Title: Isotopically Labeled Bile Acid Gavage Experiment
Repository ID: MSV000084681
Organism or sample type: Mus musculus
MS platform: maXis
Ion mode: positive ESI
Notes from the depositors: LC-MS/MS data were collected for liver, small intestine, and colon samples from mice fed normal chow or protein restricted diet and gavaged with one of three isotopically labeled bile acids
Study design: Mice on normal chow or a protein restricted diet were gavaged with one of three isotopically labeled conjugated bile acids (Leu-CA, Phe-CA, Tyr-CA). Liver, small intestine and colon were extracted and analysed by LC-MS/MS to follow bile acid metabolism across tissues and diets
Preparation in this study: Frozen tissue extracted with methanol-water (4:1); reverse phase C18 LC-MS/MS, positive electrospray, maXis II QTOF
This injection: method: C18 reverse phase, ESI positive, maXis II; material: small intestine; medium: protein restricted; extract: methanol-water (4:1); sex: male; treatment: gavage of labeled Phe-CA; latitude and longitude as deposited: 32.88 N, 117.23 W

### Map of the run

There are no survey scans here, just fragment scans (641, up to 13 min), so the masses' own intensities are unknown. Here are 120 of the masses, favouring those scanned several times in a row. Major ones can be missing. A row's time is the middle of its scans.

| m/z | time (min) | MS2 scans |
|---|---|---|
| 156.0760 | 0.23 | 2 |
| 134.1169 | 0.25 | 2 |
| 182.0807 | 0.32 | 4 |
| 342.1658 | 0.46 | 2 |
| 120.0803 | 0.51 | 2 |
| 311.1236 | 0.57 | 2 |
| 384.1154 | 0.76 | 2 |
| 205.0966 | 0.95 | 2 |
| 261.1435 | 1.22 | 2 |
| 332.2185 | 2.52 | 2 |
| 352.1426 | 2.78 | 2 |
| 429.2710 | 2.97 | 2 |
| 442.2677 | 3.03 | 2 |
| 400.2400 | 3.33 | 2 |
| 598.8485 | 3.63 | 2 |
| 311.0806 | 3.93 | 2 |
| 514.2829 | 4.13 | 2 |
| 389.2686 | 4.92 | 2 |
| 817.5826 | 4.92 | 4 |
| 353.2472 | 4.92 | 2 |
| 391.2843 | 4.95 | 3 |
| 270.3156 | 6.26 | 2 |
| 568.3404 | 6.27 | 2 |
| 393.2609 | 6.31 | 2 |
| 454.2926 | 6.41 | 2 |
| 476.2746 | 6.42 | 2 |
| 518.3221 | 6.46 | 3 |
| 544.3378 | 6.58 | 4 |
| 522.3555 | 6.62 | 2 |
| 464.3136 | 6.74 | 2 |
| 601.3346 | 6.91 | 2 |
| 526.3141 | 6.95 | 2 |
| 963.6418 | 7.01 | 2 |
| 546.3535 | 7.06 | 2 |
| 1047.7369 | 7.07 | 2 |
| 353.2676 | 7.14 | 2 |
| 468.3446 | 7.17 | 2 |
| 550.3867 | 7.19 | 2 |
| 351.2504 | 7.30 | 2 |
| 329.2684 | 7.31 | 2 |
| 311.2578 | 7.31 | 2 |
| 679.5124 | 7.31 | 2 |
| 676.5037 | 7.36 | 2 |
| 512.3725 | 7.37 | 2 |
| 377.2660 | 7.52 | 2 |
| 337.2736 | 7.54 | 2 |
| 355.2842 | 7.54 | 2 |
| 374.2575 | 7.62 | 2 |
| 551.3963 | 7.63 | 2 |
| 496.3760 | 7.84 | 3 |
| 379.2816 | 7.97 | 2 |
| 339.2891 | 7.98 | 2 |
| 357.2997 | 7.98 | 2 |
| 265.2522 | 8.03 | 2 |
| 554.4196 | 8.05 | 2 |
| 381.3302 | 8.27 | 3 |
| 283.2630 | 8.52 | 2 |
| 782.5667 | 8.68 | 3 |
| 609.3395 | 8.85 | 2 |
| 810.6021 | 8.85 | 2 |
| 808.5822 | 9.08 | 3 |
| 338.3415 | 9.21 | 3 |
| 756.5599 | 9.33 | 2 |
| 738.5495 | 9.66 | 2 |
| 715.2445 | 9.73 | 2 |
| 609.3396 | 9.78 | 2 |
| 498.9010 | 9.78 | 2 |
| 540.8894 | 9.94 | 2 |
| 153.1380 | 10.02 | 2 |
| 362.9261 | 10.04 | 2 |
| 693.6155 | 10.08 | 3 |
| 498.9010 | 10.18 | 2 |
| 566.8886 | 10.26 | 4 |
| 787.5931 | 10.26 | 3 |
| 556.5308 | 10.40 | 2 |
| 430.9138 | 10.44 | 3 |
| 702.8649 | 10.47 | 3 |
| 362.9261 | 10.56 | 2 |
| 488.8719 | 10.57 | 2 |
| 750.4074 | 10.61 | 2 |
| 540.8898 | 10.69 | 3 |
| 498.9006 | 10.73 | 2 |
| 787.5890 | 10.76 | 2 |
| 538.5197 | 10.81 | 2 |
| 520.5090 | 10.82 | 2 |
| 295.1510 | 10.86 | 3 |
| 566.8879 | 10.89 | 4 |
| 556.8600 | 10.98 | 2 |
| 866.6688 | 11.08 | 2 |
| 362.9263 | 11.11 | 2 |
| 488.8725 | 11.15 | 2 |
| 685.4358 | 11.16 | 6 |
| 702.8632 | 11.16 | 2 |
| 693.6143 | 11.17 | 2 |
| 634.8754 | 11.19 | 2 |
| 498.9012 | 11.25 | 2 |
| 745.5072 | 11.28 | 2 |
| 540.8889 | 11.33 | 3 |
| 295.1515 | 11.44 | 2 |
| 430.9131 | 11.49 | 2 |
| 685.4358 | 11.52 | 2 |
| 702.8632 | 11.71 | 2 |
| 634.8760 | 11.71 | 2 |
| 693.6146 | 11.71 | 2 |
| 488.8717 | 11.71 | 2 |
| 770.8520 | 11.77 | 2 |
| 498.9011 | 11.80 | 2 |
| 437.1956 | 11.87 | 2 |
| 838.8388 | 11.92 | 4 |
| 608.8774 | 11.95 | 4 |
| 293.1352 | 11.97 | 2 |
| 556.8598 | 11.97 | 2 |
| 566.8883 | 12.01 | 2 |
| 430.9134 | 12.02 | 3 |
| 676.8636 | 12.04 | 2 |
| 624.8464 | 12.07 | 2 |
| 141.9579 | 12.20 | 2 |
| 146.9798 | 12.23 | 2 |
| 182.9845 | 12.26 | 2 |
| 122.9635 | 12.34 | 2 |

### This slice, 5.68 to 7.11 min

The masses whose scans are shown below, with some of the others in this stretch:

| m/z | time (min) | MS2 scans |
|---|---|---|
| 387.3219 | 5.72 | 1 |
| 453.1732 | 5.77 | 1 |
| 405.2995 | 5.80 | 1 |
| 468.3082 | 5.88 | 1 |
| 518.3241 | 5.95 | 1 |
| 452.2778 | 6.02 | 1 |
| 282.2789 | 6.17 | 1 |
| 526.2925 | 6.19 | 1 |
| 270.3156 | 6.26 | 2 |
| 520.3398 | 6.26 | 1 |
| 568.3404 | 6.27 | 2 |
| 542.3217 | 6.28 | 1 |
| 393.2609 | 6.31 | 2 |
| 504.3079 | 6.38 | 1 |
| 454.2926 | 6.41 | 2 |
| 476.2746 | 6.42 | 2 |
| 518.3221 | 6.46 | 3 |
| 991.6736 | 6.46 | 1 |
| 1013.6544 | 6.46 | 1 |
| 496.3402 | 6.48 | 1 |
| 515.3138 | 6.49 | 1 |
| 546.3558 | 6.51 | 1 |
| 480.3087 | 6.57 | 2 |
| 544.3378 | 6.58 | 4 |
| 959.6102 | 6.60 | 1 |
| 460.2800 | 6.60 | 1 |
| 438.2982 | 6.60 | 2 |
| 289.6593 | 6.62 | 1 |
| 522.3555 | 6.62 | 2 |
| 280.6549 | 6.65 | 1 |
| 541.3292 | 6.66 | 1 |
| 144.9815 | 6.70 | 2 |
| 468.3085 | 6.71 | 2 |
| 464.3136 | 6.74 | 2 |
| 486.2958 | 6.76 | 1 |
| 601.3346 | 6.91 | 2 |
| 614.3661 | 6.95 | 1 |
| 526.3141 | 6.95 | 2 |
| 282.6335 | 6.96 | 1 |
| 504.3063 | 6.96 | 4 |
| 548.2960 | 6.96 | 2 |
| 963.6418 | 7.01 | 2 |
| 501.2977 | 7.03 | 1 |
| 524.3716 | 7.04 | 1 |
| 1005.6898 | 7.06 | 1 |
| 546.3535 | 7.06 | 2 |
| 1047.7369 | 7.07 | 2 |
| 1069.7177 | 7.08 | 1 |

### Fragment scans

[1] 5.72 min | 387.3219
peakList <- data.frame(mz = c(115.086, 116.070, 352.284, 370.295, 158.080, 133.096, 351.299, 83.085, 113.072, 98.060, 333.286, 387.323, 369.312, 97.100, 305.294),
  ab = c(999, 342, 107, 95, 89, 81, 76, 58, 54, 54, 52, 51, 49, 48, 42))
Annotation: Ion formula C21H43N2O4+; adduct and structure open.
Peaks: 387.323 C21H43N2O4+ precursor; 370.295 C21H40NO4+ (loss of NH3); 369.312 C21H41N2O3+ (loss of H2O); 352.284 C21H38NO3+ (loss of H2O + NH3); 351.299 C21H39N2O2+ (loss of 2 H2O); 305.294 C20H37N2+; 158.080 C7H12NO3+; 133.096 C5H13N2O2+; 116.070 C5H10NO2+; 115.086 C5H11N2O+; 98.060 C5H8NO+; 97.100 C7H13+; 83.085 C6H11+

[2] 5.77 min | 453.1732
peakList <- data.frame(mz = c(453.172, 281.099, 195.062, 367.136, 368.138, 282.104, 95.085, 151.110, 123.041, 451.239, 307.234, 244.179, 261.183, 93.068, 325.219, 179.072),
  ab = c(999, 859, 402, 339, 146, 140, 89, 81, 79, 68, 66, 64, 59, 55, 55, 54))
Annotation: Likely formula C20H30O10 ([M+Na]+, ion C20H30NaO10+).
Peaks: 453.172 C20H30NaO10+ precursor; 281.099 C12H18NaO6+; 261.183 C15H26NaO2+; 195.062 C8H12NaO4+; 151.110 C10H15O+; 123.041 C5H8NaO2+; 95.085 C7H11+
Candidates for C20H30O10 [M+Na]+, with the chance of each: CC1CC(=O)OC(C)CC(=O)OC(C)CC(=O)OC(C)CC(=O)OC(C)CC(=O)O1 0.51; CCC1OC(=O)C(CC)OC(=O)C(CC)OC(=O)C(CC)OC(=O)C(CC)OC1=O 0.04; other 0.45

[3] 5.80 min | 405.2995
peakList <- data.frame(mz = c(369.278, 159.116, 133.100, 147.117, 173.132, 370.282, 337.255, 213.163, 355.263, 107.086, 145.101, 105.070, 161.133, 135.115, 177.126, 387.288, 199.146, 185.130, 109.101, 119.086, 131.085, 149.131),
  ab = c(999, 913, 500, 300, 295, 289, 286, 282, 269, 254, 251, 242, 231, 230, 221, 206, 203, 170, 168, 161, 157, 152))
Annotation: Likely formula C25H40O4 ([M+H]+, ion C25H41O4+).
Peaks: 387.288 C25H39O3+ (loss of H2O); 369.278 C25H37O2+ (loss of 2 H2O); 355.263 C24H35O2+; 213.163 C16H21+; 173.132 C13H17+; 161.133 C12H17+; 159.116 C12H15+; 149.131 C11H17+; 147.117 C11H15+; 145.101 C11H13+; 131.085 C10H11+; 119.086 C9H11+; 109.101 C8H13+; 107.086 C8H11+; 105.070 C8H9+
Candidates for C25H40O4 [M+H]+, with the chance of each: COC(=O)CCC(C)C1CCC2C3C(=O)CC4CC(O)CCC4(C)C3CCC12C 0.24; COC(=O)CCC(C)C1CCC2C3CC(=O)C4CC(O)CCC4(C)C3CCC12C 0.08; other 0.68

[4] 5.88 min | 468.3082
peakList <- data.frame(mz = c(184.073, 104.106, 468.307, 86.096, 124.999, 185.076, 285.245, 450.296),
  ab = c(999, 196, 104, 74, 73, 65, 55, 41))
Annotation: Level 3: LPC 14:0 | C22H46NO7P | [M+H]+.
Peaks: 468.307 C22H47NO7P+ precursor; 450.296 C22H45NO6P+ (loss of H2O); 184.073 C5H15NO4P+; 124.999 C2H6O4P+; 104.106 C5H14NO+; 86.096 C5H12N+

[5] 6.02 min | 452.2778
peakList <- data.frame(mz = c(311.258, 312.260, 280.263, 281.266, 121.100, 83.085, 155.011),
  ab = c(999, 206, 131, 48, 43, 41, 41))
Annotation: Fragments are those of a lysophosphatidylethanolamine. Mass fits LPE 16:1, C21H42NO7P, as [M+H]+.
Peaks: 311.258 C19H35O3+; 280.263 C18H34NO+; 155.011 C3H8O5P+; 121.100 C9H13+; 83.085 C6H11+

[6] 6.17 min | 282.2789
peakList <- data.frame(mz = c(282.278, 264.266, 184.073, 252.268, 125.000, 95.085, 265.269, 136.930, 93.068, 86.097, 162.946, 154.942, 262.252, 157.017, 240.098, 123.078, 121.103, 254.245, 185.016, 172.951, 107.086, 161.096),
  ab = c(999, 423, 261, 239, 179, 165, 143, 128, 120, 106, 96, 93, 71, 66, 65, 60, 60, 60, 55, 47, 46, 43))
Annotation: Losses from the precursor: CH2O to 252.268. By mass alone: 95.085 C7H11+, 86.097 C5H12N+.

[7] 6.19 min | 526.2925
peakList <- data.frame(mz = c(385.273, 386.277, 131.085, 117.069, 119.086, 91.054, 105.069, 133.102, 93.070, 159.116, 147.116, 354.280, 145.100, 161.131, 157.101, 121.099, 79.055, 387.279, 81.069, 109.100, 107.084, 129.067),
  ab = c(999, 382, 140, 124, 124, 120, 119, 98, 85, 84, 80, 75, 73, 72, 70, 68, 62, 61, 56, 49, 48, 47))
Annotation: Lipid: LPE 22:6 (C27H44NO7P, [M+H]+).
Peaks: 385.273 C25H37O3+; 159.116 C12H15+; 157.101 C12H13+; 147.116 C11H15+; 145.100 C11H13+; 131.085 C10H11+; 119.086 C9H11+; 117.069 C9H9+; 109.100 C8H13+; 107.084 C8H11+; 105.069 C8H9+; 93.070 C7H9+; 91.054 C7H7+; 81.069 C6H9+; 79.055 C6H7+

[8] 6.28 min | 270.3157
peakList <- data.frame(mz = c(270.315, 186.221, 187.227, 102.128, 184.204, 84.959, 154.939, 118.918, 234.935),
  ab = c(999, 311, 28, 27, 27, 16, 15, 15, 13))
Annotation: Ion formula C18H40N+; adduct and structure open. Class: Organonitrogen compounds. A better scan would help confirm this.
Peaks: 270.315 C18H40N+ precursor; 186.221 C12H28N+ (loss of C6H12); 102.128 C6H16N+

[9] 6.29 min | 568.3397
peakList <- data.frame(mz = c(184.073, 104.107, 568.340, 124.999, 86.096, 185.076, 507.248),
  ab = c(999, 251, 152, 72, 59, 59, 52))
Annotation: LPC 22:6, C30H50NO7P, [M+H]+; lysophosphatidylcholine by its class-specific fragments.
Peaks: 568.340 C30H51NO7P+ precursor; 184.073 C5H15NO4P+; 124.999 C2H6O4P+; 104.107 C5H14NO+; 86.096 C5H12N+

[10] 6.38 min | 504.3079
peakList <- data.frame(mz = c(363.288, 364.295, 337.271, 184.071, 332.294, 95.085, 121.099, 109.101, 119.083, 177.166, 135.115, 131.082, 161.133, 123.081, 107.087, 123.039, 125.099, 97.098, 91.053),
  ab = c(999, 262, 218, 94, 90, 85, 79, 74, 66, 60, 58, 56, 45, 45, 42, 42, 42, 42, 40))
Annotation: Formula only (level 4): ion C25H47NO7P+; adduct uncertain.
Peaks: 364.295 C19H43NO3P+; 363.288 C23H39O3+; 332.294 C22H38NO+; 123.081 C8H11O+; 109.101 C8H13+; 95.085 C7H11+

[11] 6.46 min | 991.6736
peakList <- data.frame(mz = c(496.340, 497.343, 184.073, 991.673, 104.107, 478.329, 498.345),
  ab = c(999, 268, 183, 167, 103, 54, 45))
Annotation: Ion formula C48H101N2O14P2+; adduct and structure open. Class: Glycerophospholipids.
Peaks: 991.673 C48H101N2O14P2+ precursor; 184.073 C5H15NO4P+; 104.107 C5H14NO+

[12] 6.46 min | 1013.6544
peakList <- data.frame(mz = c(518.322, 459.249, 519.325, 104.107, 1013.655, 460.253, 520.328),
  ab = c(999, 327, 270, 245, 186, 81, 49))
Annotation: Ion formula C48H100N2NaO14P2+; adduct and structure open. Class: Glycerophospholipids.
Peaks: 1013.655 C48H100N2NaO14P2+ precursor; 104.107 C5H14NO+

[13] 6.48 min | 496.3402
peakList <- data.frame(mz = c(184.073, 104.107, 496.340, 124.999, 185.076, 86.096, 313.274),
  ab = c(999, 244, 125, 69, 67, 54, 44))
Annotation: Fragments are those of a lysophosphatidylcholine. Mass fits LPC 16:0, C24H50NO7P, as [M+H]+.
Peaks: 496.340 C24H51NO7P+ precursor; 313.274 C19H37O3+; 184.073 C5H15NO4P+; 124.999 C2H6O4P+; 104.107 C5H14NO+; 86.096 C5H12N+

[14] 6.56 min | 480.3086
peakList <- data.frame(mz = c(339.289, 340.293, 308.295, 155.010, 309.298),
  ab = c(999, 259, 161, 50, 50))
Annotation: [M+H]+ of LPE 18:1, C23H46NO7P (rule-based lipid annotation).
Peaks: 339.289 C21H39O3+; 308.295 C20H38NO+; 155.010 C3H8O5P+

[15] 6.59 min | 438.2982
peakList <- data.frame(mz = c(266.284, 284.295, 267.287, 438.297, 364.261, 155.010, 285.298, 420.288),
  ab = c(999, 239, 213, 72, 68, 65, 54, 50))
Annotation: Lipid LPE O-16:1 (C21H44NO6P, [M+H]+), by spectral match.
Peaks: 438.297 C21H45NO6P+ precursor; 420.288 C21H43NO5P+ (loss of H2O); 364.261 C18H39NO4P+ (loss of C3H6O2); 284.295 C18H38NO+; 266.284 C18H36N+; 155.010 C3H8O5P+

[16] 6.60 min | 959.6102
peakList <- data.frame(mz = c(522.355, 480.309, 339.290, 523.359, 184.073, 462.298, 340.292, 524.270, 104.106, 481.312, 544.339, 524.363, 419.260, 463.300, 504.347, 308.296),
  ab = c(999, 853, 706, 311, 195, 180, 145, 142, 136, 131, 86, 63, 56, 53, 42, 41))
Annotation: Appears at about the same time as scan 14, and the two masses fit one molecule, C23H46NO7P, as [M+H]+ there and [2M+H]+ here. So this ion is probably C46H93N2O14P2+.
Peaks: 544.339 C28H51NO7P+; 339.290 C21H39O3+; 184.073 C5H15NO4P+; 104.106 C5H14NO+

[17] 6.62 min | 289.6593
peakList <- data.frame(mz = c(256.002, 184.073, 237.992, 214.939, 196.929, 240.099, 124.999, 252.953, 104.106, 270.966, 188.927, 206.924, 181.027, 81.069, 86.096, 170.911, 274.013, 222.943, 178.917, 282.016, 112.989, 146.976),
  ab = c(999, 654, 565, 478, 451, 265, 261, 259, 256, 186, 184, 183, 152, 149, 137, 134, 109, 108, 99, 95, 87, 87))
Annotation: By mass alone: 86.096 C5H12N+.

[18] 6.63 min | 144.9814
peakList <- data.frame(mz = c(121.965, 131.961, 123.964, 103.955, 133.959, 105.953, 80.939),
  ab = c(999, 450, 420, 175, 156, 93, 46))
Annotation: Likely inorganic or metal-containing ion.

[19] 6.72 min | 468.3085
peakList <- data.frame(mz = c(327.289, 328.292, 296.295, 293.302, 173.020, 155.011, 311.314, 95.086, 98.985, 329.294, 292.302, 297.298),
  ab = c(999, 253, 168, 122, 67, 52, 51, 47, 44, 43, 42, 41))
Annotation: Fragments are those of a lysophosphatidylethanolamine. Mass fits LPE 17:0, C22H46NO7P, as [M+H]+. Branching and the place of the chain on the backbone are not determined.
Peaks: 327.289 C20H39O3+; 296.295 C19H38NO+; 173.020 C3H10O6P+; 95.086 C7H11+

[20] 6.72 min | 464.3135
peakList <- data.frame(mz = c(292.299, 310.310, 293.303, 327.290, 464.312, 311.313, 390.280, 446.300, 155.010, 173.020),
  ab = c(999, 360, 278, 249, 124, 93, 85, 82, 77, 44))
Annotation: A weak lead: LPE O-18:2, C23H46NO6P, [M+H]+.
Peaks: 464.312 C23H47NO6P+ precursor; 446.300 C23H45NO5P+ (loss of H2O); 310.310 C20H40NO+; 292.299 C20H38N+; 173.020 C3H10O6P+; 155.010 C3H8O5P+

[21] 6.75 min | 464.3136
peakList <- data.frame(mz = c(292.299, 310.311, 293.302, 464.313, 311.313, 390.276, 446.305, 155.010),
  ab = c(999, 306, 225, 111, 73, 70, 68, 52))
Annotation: Likely formula C23H46NO6P ([M+H]+, ion C23H47NO6P+).
Peaks: 464.313 C23H47NO6P+ precursor; 390.276 C20H41NO4P+ (loss of C3H6O2); 310.311 C20H40NO+; 292.299 C20H38N+; 155.010 C3H8O5P+
Candidates for C23H46NO6P [M+H]+, with the chance of each: CCCCCC=CCC=CCCCCCCCCNCCOP(=O)(O)OCC(O)CO (in silico) 0.14; other 0.86

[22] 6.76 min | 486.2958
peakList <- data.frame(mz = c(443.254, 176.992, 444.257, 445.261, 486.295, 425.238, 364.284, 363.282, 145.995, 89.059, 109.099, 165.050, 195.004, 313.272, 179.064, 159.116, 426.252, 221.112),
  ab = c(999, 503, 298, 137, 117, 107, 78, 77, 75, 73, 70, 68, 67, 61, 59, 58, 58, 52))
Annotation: Elutes with scan 20, and the two masses fit one molecule, C23H46NO6P, as [M+H]+ there and [M+Na]+ here. That would make the ion C23H46NNaO6P+.

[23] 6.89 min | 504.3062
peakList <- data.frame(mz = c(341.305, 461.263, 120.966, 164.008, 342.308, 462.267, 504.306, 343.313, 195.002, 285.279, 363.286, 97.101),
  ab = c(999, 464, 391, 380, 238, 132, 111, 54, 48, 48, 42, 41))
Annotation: Probably LPE 18:0, C23H48NO7P, as [M+Na]+.
Peaks: 504.306 C23H48NNaO7P+ precursor; 461.263 C21H43NaO7P+ (loss of C2H5N); 363.286 C21H40NaO3+; 341.305 C21H41O3+; 285.279 C18H37O2+; 195.002 C3H9NaO6P+; 164.008 C2H8NNaO4P+; 97.101 C7H13+

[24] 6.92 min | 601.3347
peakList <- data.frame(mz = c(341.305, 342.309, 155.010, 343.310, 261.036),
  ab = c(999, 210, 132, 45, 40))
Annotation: Probably LPI 18:0, C27H53O12P, as [M+H]+.
Peaks: 341.305 C21H41O3+; 261.036 C6H14O9P+; 155.010 C3H8O5P+

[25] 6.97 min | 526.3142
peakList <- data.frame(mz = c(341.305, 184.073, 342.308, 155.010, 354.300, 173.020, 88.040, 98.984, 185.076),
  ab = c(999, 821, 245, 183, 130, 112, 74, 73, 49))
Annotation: A weak lead: LPS 18:0, C24H48NO9P, [M+H]+.
Peaks: 354.300 C21H40NO3+; 341.305 C21H41O3+; 184.073 C5H15NO4P+; 173.020 C3H10O6P+; 155.010 C3H8O5P+; 98.984 H4O4P+; 88.040 C3H6NO2+

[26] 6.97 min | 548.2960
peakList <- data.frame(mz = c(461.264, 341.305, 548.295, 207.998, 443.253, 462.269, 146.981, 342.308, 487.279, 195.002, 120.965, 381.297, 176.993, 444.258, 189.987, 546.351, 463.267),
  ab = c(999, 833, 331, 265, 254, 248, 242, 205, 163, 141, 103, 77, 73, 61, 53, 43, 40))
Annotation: Comes out with scan 25, and together they fit one molecule, C24H48NO9P, as [M+H]+ there and [M+Na]+ here. A weak lead: LPS 18:0, C24H48NO9P, [M+Na]+.
Peaks: 548.295 C24H48NNaO9P+ precursor; 487.279 C23H45NaO7P+ (loss of CH3NO2); 341.305 C21H41O3+; 207.998 C3H8NNaO6P+; 195.002 C3H9NaO6P+; 189.987 C3H6NNaO5P+; 146.981 C2H5NaO4P+

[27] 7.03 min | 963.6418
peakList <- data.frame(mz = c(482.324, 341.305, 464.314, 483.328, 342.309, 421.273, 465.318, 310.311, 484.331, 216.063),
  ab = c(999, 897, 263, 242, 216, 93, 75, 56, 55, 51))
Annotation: Elutes with scan 23, and the two masses fit one molecule, C23H48NO7P, as [M+Na]+ there and [2M+H]+ here. The ion is then C46H97N2O14P2+.
Peaks: 341.305 C21H41O3+; 310.311 C20H40NO+; 216.063 C5H15NO6P+

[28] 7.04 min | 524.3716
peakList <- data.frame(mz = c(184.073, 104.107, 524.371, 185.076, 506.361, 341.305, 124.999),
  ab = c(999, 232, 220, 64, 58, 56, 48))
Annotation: LPC 18:0, C26H54NO7P, [M+H]+; lysophosphatidylcholine by its class-specific fragments.
Peaks: 524.371 C26H55NO7P+ precursor; 506.361 C26H53NO6P+ (loss of H2O); 341.305 C21H41O3+; 184.073 C5H15NO4P+; 124.999 C2H6O4P+; 104.107 C5H14NO+

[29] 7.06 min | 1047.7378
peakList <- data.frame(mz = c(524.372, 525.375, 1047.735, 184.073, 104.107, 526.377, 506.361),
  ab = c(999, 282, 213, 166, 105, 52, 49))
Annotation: Appears at about the same time as scan 28, and together they fit one molecule, C26H54NO7P, as [M+H]+ there and [2M+H]+ here. So this ion is probably C52H109N2O14P2+.

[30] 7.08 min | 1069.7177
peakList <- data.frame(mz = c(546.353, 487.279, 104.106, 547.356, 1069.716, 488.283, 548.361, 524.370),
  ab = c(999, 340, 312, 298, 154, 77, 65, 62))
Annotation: Elutes with scan 28, and the two masses fit one molecule, C26H54NO7P, as [M+H]+ there and [2M+Na]+ here. The ion is then C52H108N2NaO14P2+.

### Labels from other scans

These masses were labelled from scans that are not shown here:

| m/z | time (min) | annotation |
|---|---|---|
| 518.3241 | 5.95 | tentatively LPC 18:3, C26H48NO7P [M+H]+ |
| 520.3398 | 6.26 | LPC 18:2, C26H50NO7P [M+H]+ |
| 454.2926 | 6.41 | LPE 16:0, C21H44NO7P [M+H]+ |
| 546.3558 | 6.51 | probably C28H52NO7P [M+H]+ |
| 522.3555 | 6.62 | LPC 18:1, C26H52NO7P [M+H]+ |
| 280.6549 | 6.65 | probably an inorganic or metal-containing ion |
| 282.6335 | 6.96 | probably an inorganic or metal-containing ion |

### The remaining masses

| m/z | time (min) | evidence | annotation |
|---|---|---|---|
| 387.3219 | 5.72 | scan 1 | C21H43N2O4+ |
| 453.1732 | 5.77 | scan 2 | probably C20H30O10 [M+Na]+ |
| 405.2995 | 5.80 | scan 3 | probably C25H40O4 [M+H]+ |
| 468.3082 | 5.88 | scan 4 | LPC 14:0, C22H46NO7P [M+H]+ |
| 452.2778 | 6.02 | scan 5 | LPE 16:1, C21H42NO7P [M+H]+ |
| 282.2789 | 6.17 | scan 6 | unknown |
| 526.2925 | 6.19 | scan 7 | LPE 22:6, C27H44NO7P [M+H]+ |
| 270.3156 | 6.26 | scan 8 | probably C18H40N+ |
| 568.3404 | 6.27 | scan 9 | LPC 22:6, C30H50NO7P [M+H]+ |
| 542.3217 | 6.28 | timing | probably [M+Na]+ of the molecule that gives 520.3398 (LPC 18:2) |
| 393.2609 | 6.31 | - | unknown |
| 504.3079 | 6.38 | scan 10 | C25H47NO7P+ |
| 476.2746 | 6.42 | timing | probably [M+Na]+ of the molecule that gives 454.2926 (LPE 16:0) |
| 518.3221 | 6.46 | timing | probably [M+Na]+ of the molecule that gives 496.3402 (LPC 16:0) |
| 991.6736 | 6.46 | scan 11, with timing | probably [2M+H]+ of the molecule that gives 496.3402 (LPC 16:0) |
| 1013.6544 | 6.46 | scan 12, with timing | probably [2M+Na]+ of the molecule that gives 496.3402 (LPC 16:0) |
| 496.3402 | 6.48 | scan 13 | LPC 16:0, C24H50NO7P [M+H]+ |
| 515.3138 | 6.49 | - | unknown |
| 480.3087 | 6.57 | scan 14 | LPE 18:1, C23H46NO7P [M+H]+ |
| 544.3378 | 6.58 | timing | probably [M+Na]+ of the molecule that gives 522.3555 (LPC 18:1) |
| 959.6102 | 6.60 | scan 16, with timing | probably [2M+H]+ of the molecule that gives 480.3087 (LPE 18:1) |
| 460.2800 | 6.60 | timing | probably [M+Na]+ of the molecule that gives 438.2982 (putatively LPE O-16:1) |
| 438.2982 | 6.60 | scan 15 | putatively LPE O-16:1, C21H44NO6P [M+H]+ |
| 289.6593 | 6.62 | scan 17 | unknown |
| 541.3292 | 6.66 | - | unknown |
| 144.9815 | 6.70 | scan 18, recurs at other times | probably an inorganic or metal-containing ion (perhaps background, or a peak's tail) |
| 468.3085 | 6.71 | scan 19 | LPE 17:0, C22H46NO7P [M+H]+ |
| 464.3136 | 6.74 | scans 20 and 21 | tentatively LPE O-18:2, C23H46NO6P [M+H]+ |
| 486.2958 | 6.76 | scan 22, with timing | probably [M+Na]+ of the molecule that gives 464.3136 (tentatively LPE O-18:2) |
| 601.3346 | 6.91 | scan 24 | likely LPI 18:0, C27H53O12P [M+H]+ |
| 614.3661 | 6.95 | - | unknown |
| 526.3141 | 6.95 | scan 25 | tentatively LPS 18:0, C24H48NO9P [M+H]+ |
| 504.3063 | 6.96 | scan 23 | likely LPE 18:0, C23H48NO7P [M+Na]+ |
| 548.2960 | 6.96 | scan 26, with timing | probably [M+Na]+ of the molecule that gives 526.3141 (tentatively LPS 18:0) |
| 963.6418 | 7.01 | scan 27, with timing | probably [2M+H]+ of the molecule that gives 504.3063 (likely LPE 18:0) |
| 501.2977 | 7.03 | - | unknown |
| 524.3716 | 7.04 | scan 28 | LPC 18:0, C26H54NO7P [M+H]+ |
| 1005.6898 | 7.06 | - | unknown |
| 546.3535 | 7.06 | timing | probably [M+Na]+ of the molecule that gives 524.3716 (LPC 18:0) |
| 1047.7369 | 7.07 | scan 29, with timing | probably [2M+H]+ of the molecule that gives 524.3716 (LPC 18:0) |
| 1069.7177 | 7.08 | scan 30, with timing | probably [2M+Na]+ of the molecule that gives 524.3716 (LPC 18:0) |

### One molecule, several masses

- At 6.26 min, 2 masses probably come from one molecule, LPC 18:2 (C26H50NO7P): 520.3398 [M+H]+ and 542.3217 [M+Na]+.
- At 6.41 min, 2 masses probably come from one molecule, LPE 16:0 (C21H44NO7P): 454.2926 [M+H]+ and 476.2746 [M+Na]+.
- At 6.48 min, 4 masses probably come from one molecule, LPC 16:0 (C24H50NO7P): 496.3402 [M+H]+, 518.3221 [M+Na]+, 991.6736 [2M+H]+ and 1013.6544 [2M+Na]+.
- At 6.57 min, 2 masses probably come from one molecule, LPE 18:1 (C23H46NO7P): 480.3087 [M+H]+ and 959.6102 [2M+H]+.
- At 6.60 min, 2 masses probably come from one molecule, putatively LPE O-16:1 (C21H44NO6P): 438.2982 [M+H]+ and 460.2800 [M+Na]+.
- At 6.62 min, 2 masses probably come from one molecule, LPC 18:1 (C26H52NO7P): 522.3555 [M+H]+ and 544.3378 [M+Na]+.
- At 6.74 min, 2 masses probably come from one molecule, tentatively LPE O-18:2 (C23H46NO6P): 464.3136 [M+H]+ and 486.2958 [M+Na]+.
- At 6.95 min, 2 masses probably come from one molecule, tentatively LPS 18:0 (C24H48NO9P): 526.3141 [M+H]+ and 548.2960 [M+Na]+.
- At 6.96 min, 2 masses probably come from one molecule, likely LPE 18:0 (C23H48NO7P): 504.3063 [M+Na]+ and 963.6418 [2M+H]+.
- At 7.04 min, 4 masses probably come from one molecule, LPC 18:0 (C26H54NO7P): 524.3716 [M+H]+, 546.3535 [M+Na]+, 1047.7369 [2M+H]+ and 1069.7177 [2M+Na]+.